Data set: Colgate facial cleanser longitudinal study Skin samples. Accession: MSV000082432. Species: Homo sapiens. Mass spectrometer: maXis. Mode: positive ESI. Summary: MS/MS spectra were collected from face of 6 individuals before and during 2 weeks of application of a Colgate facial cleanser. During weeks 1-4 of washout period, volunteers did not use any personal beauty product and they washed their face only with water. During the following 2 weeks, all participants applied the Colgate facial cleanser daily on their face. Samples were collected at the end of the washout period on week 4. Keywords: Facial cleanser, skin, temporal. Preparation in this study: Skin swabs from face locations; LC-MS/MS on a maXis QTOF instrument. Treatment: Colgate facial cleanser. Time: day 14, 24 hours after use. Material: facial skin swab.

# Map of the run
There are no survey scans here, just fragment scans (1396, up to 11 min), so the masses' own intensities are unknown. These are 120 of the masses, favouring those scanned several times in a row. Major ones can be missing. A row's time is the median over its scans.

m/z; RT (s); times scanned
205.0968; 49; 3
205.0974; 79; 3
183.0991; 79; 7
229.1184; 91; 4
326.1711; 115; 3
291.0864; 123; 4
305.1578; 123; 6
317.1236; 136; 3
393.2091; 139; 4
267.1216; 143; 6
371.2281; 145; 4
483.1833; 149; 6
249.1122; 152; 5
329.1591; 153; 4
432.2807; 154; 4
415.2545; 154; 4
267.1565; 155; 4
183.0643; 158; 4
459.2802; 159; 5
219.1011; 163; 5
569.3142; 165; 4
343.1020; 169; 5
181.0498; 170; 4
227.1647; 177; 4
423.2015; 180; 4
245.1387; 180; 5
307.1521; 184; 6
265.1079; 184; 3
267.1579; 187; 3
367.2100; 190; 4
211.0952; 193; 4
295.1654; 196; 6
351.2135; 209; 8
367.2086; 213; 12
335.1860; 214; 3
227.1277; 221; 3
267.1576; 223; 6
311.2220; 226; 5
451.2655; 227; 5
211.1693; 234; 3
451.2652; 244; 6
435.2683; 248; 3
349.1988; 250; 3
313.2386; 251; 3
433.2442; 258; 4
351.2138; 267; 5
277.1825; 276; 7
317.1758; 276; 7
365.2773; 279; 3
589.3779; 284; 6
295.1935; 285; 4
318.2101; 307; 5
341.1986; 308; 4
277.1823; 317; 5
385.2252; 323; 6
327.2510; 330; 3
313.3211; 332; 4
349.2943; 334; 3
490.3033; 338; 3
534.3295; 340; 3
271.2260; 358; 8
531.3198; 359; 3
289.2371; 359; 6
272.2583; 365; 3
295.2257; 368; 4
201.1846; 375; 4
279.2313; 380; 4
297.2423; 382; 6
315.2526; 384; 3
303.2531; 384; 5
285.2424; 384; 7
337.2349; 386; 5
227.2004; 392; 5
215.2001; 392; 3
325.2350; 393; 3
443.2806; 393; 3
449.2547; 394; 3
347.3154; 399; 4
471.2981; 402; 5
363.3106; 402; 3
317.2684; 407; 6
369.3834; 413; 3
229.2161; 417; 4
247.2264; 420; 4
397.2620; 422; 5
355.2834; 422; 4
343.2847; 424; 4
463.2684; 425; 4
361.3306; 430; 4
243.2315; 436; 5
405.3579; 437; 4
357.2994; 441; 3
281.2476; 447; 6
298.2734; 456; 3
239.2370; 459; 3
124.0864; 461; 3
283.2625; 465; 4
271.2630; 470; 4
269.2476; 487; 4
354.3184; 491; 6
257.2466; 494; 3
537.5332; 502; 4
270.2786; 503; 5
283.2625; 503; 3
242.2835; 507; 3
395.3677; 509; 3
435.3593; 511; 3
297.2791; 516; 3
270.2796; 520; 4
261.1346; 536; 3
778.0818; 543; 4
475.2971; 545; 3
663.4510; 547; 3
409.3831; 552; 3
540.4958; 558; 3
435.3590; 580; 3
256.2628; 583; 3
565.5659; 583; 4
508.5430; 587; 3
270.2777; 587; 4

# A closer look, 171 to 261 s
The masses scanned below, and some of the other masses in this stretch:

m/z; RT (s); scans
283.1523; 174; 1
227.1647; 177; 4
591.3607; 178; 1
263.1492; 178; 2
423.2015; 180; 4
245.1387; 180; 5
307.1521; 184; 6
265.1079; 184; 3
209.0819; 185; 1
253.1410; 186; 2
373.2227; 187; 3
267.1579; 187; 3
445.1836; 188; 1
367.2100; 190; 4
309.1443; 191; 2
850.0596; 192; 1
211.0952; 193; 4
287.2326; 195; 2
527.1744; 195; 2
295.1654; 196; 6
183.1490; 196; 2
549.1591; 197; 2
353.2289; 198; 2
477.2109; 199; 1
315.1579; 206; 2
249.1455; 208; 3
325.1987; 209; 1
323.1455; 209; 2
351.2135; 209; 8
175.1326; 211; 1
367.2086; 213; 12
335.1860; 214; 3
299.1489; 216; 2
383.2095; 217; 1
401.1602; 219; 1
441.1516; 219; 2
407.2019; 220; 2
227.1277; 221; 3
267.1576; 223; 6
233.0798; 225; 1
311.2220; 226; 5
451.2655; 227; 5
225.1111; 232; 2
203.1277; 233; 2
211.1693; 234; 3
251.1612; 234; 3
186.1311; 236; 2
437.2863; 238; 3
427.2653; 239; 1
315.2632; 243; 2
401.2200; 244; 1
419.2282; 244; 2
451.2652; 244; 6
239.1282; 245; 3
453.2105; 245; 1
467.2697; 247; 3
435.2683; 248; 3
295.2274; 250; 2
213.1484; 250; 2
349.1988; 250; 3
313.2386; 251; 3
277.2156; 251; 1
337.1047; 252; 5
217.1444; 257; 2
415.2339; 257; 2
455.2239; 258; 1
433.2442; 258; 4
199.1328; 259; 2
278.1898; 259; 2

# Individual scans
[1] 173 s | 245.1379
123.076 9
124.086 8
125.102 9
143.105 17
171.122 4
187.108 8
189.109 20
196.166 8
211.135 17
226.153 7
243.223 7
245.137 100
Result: Ion formula probably C12H21O5+. This scan alone may not settle the call.

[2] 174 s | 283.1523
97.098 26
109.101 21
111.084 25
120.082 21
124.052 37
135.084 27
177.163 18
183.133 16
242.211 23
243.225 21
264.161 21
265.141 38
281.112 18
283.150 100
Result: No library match. Formula: undetermined. Precursor loses H2O to 265.141. Low-mass fragments fit 120.082 C8H10N+, 109.101 C8H13+. Often a marker: 120.082 (phenylalanine immonium); isomers are possible.

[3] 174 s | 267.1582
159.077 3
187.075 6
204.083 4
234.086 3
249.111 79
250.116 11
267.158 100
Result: Ion formula probably C15H23O4+. This scan alone may not settle the call.

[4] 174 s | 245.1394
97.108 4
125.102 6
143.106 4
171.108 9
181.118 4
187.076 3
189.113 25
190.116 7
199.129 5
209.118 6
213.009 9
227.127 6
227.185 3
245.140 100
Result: Ion formula probably C12H21O5+. This scan alone may not settle the call.

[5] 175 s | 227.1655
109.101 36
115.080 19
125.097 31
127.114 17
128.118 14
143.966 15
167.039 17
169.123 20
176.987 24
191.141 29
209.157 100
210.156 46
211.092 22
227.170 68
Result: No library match. Formula: undetermined. Low-mass fragments fit 125.097 C8H13O+, 109.101 C8H13+.

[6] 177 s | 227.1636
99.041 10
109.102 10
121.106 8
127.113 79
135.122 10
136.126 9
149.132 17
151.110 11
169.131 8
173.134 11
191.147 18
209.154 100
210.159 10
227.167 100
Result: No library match. Formula candidates: C13H23O3+, score 0.93. Assuming C13H23O3+: fragment formulas: 209.154 C13H21O2+, 149.132 C11H17+, 127.113 C8H15O+, 109.102 C8H13+. Precursor loses H2O to 209.154.

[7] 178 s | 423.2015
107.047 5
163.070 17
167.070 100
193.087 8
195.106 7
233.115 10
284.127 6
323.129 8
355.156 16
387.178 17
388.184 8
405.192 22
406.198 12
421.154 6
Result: [M+H]+ of C22H30O8; best candidate, uncertain: 5,5'-Dimethoxysecoisolariciresinol, COc1cc(CC(CO)C(CO)Cc2cc(OC)c(O)c(OC)c2)cc(OC)c1O.
Peak formulas, by exact mass:
  167.070 C9H11O3+
  193.087 C11H13O3+
  233.115 C14H17O3+
  323.129 C20H19O4+
  355.156 C21H23O5+
  387.178 C22H27O6+ (2 H2O lost)
  405.192 C22H29O7+ (H2O lost)
Possible structures for C22H30O8 [M+H]+ (probability):
  5,5'-Dimethoxysecoisolariciresinol, COc1cc(CC(CO)C(CO)Cc2cc(OC)c(O)c(OC)c2)cc(OC)c1O 0.54
  not listed 0.46

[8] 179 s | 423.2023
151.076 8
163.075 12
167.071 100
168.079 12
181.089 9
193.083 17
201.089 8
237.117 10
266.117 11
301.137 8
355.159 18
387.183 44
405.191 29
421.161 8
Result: C22H31O8+; most likely C22H30O8 as [M+H]+. No structure assigned. This scan alone may not settle the call.
Peak formulas, by exact mass:
  151.076 C9H11O2+
  163.075 C10H11O2+
  167.071 C9H11O3+
  405.191 C22H29O7+ (H2O lost)
Possible structures for C22H30O8 [M+H]+ (probability):
  5,5'-Dimethoxysecoisolariciresinol, COc1cc(CC(CO)C(CO)Cc2cc(OC)c(O)c(OC)c2)cc(OC)c1O 0.27
  not listed 0.73

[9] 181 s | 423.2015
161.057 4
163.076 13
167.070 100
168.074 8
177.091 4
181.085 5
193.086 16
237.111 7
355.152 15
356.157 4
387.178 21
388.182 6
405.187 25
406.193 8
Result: [M+H]+ of C22H30O8; best candidate, uncertain: 5,5'-Dimethoxysecoisolariciresinol, COc1cc(CC(CO)C(CO)Cc2cc(OC)c(O)c(OC)c2)cc(OC)c1O.
Peak formulas, by exact mass:
  163.076 C10H11O2+
  167.070 C9H11O3+
  177.091 C11H13O2+
  181.085 C10H13O3+
  193.086 C11H13O3+
  237.111 C13H17O4+
  355.152 C21H23O5+
  387.178 C22H27O6+ (2 H2O lost)
  405.187 C22H29O7+ (H2O lost)
Possible structures for C22H30O8 [M+H]+ (probability):
  5,5'-Dimethoxysecoisolariciresinol, COc1cc(CC(CO)C(CO)Cc2cc(OC)c(O)c(OC)c2)cc(OC)c1O 0.58
  not listed 0.42

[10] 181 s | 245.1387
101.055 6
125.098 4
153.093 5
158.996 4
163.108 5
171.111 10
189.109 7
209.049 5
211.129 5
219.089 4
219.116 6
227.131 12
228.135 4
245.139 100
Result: Ion formula C12H21O5+; adduct and structure open. This scan alone may not settle the call.

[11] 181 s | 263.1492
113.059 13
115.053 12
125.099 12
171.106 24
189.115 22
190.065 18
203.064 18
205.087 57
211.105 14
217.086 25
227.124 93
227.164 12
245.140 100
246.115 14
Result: Ion formula C12H23O6+; adduct and structure open. This scan alone may not settle the call.

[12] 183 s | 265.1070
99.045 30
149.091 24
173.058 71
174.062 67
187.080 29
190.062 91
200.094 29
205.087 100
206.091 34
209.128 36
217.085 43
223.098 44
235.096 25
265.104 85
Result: C14H17O5+; most likely C14H16O5 as [M+H]+. No structure assigned.

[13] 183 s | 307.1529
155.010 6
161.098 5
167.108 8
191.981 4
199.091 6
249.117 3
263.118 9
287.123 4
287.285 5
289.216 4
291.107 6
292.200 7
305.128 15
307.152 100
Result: Ion formula probably C17H23O5+. This scan alone may not settle the call.

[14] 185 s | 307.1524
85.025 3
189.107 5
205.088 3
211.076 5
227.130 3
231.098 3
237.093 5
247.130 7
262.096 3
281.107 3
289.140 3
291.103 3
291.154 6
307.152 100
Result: Ion formula probably C17H23O5+. This scan alone may not settle the call.

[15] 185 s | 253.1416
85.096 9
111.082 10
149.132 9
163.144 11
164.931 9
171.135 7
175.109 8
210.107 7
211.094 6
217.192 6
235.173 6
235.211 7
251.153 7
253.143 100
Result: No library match. Formula: undetermined. Precursor loses C3H6 to 211.094.

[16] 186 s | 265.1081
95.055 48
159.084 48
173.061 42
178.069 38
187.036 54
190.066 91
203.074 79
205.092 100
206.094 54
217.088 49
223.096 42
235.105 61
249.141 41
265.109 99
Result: Ion formula probably C14H17O5+. This scan alone may not settle the call.

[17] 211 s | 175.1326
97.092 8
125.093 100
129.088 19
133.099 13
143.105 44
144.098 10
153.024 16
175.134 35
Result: Ion formula probably C9H19O3+. Much of the strong signal is not assigned to this ion.

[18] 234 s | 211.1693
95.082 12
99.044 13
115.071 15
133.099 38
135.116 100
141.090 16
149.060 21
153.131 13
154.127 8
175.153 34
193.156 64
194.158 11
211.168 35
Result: C13H23O2+; most likely C13H22O2 as [M+H]+. No structure assigned.

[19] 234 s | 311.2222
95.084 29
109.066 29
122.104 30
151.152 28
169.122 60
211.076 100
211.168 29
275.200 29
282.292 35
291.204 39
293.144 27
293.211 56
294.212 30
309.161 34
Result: Ion formula C18H31O4+; adduct and structure open. This scan alone may not settle the call. Much of the strong signal is not assigned to this ion.

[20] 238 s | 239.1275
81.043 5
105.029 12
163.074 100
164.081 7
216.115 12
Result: C13H19O4+; most likely C13H18O4 as [M+H]+. No structure assigned. This scan alone may not settle the call.
Peak formulas, by exact mass:
  163.074 C10H11O2+ (C3H8O2 lost)
Possible structures for C13H18O4 [M+H]+ (probability):
  1-(2-hydroxypropoxy)propan-2-yl benzoate, CC(O)COCC(C)OC(=O)c1ccccc1 0.17
  1-(1-hydroxypropan-2-yloxy)propan-2-yl benzoate, CC(CO)OCC(C)OC(=O)c1ccccc1 0.08
  2-(2-hydroxypropoxy)propyl benzoate, CC(O)COC(C)COC(=O)c1ccccc1 0.08
  3-(3-hydroxypropoxy)propyl benzoate, O=C(OCCCOCCCO)c1ccccc1 0.05
  2-(1-hydroxypropan-2-yloxy)propyl benzoate, CC(CO)OC(C)COC(=O)c1ccccc1 0.04
  not listed 0.58

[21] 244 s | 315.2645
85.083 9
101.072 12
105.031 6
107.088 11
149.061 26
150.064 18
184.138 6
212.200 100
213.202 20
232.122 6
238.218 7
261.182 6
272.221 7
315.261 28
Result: Ion formula probably C17H35N2O3+.
Peak formulas, by exact mass:
  101.072 C4H9N2O+
  149.061 C9H9O2+
  212.200 C13H26NO+
  238.218 C15H28NO+ (C2H7NO2 lost)
  272.221 C15H30NO3+ (C2H5N lost)
  315.261 C17H35N2O3+ (precursor)
Possible structures (probability):
  2-[3-(decanoylamino)propyl-dimethylazaniumyl]acetate, CCCCCCCCCC(=O)NCCC[N+](C)(C)CC(=O)[O-] as [M+H]+ 0.29
  carboxymethyl-[3-(decanoylamino)propyl]-dimethylazanium, CCCCCCCCCC(=O)NCCC[N+](C)(C)CC(=O)O as [M]+ 0.06
  not listed 0.65

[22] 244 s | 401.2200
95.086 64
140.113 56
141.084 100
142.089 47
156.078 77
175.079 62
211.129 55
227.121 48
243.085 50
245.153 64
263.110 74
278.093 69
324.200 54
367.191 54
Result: Ion formula probably C20H33O8+. This ion alone may not settle the call.

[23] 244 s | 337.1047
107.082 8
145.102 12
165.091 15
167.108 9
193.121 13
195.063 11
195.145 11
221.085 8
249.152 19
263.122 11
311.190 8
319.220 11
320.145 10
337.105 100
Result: Ion formula probably C18H18NaO5+. This ion alone may not settle the call.

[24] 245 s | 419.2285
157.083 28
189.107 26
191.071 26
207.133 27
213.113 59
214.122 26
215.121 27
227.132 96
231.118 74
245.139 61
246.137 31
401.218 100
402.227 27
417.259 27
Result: Ion formula probably C20H35O9+. This scan alone may not settle the call. Much of the strong signal is not assigned to this ion.

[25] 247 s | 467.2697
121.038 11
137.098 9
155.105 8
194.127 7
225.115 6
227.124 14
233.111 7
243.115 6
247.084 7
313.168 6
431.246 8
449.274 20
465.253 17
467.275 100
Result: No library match. Formula: undetermined. Precursor loses 2 H2O to 431.246.

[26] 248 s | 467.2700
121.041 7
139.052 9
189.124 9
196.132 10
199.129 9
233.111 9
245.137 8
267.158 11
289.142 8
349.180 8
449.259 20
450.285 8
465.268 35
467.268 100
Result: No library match. Formula: undetermined. Precursor loses H2O to 449.259.

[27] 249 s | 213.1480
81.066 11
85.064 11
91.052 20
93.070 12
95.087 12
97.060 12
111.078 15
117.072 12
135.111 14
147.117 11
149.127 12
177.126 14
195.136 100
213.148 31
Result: C12H21O3+; most likely C12H20O3 as [M+H]+. No structure assigned.
Peak formulas, by exact mass:
  85.064 C5H9O+
  93.070 C7H9+
  147.117 C11H15+
  177.126 C12H17O+ (2 H2O lost)
  195.136 C12H19O2+ (H2O lost)
  213.148 C12H21O3+ (precursor)

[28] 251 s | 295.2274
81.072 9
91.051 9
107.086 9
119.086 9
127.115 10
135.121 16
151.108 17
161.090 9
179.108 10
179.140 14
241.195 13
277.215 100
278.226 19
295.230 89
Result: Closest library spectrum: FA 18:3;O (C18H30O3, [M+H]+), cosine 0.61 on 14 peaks; too weak to name it. Formula candidates: C18H31O3+, score 0.87. Top candidate: [M+H]+ of C18H30O3. Assuming C18H31O3+: fragments: 277.215 C18H29O2+, 241.195 C18H25+, 179.108 C11H15O2+, 119.086 C9H11+, 107.086 C8H11+. Precursor loses 3 H2O to 241.195.

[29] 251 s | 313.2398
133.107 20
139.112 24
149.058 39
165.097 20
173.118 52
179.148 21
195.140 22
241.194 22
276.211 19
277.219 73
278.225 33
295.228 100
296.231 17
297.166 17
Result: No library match. Formula: undetermined. Precursor loses H2O to 295.228, 2 H2O to 277.219.

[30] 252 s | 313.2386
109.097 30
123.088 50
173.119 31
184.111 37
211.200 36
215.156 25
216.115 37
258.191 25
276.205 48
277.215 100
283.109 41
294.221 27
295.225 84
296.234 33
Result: Ion formula C18H33O4+; adduct and structure open. This scan alone may not settle the call. Much of the strong signal is not assigned to this ion.

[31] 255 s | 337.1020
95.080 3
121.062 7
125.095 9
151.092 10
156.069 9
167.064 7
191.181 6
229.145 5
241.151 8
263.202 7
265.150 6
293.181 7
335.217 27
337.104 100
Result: Ion formula probably C18H18NaO5+. This ion alone may not settle the call.

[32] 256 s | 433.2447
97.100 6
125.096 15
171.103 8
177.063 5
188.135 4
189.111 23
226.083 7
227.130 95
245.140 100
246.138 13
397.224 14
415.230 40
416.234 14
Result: Ion formula probably C21H37O9+. This scan alone may not settle the call.

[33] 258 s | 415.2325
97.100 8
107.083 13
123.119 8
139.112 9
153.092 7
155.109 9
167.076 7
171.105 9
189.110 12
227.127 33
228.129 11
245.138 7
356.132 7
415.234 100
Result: Ion formula C21H35O8+; adduct and structure open. This ion alone may not settle the call.

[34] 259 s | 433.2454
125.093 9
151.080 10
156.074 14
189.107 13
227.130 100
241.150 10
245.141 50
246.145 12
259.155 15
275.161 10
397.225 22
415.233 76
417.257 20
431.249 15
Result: Ion formula C21H37O9+; adduct and structure open. This scan alone may not settle the call.

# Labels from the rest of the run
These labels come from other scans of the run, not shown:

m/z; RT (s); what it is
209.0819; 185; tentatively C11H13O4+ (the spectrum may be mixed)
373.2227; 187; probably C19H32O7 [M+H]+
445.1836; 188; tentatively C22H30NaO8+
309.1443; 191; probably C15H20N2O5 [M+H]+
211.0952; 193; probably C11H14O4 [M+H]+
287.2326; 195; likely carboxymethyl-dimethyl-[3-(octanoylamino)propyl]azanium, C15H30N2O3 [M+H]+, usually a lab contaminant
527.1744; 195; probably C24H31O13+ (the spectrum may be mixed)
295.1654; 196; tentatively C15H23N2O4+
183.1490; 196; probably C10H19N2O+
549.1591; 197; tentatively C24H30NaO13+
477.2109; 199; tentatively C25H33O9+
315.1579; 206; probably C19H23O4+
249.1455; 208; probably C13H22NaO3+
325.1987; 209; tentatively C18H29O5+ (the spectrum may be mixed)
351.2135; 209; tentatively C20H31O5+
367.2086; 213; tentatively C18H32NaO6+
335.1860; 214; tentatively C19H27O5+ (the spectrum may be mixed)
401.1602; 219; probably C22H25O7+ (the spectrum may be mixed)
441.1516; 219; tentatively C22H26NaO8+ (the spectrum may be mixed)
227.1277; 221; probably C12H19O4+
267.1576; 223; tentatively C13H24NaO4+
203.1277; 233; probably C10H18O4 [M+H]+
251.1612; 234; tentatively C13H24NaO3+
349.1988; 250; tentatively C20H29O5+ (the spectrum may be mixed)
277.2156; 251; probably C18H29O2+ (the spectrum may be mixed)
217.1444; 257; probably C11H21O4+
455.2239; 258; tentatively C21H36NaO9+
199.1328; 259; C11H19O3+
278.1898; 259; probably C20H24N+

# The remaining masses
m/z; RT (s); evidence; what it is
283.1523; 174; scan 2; unknown
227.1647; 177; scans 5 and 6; unknown
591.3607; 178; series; probably an ethoxylated polymer, in a series with steps of C2H4O
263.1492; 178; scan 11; probably C12H23O6+
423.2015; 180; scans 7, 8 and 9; tentatively 5,5'-Dimethoxysecoisolariciresinol, C22H30O8 [M+H]+
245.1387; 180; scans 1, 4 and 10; tentatively C12H21O5+
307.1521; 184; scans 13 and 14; tentatively C17H23O5+
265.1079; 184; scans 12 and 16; probably C14H16O5 [M+H]+
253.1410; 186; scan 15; unknown
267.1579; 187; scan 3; tentatively C15H23O4+
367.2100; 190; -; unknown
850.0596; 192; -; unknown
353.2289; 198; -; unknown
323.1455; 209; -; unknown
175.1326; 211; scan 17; tentatively C9H19O3+ (the spectrum may be mixed)
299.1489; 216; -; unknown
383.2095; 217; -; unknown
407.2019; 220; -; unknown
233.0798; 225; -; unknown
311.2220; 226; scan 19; probably C18H31O4+ (the spectrum may be mixed)
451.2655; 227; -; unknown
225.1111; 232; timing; probably [M+Na]+ of the molecule that gives 203.1277 (C10H18O4)
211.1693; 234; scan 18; probably C13H22O2 [M+H]+
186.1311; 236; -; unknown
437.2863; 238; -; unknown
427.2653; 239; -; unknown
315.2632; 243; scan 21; tentatively C17H35N2O3+
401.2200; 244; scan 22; tentatively C20H33O8+
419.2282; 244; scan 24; tentatively C20H35O9+ (the spectrum may be mixed)
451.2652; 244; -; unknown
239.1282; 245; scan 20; probably C13H18O4 [M+H]+
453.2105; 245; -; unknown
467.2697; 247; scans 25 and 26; unknown
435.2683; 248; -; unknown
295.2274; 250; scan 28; unknown
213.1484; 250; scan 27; probably C12H20O3 [M+H]+
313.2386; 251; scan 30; probably C18H33O4+ (the spectrum may be mixed)
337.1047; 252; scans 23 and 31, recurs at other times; tentatively C18H18NaO5+ (perhaps background, or a peak's tail)
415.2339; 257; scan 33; probably C21H35O8+
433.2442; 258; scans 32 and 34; tentatively C21H37O9+

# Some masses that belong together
- At 233 s, 2 masses probably come from one molecule, C10H18O4: 203.1277 [M+H]+ and 225.1111 [M+Na]+.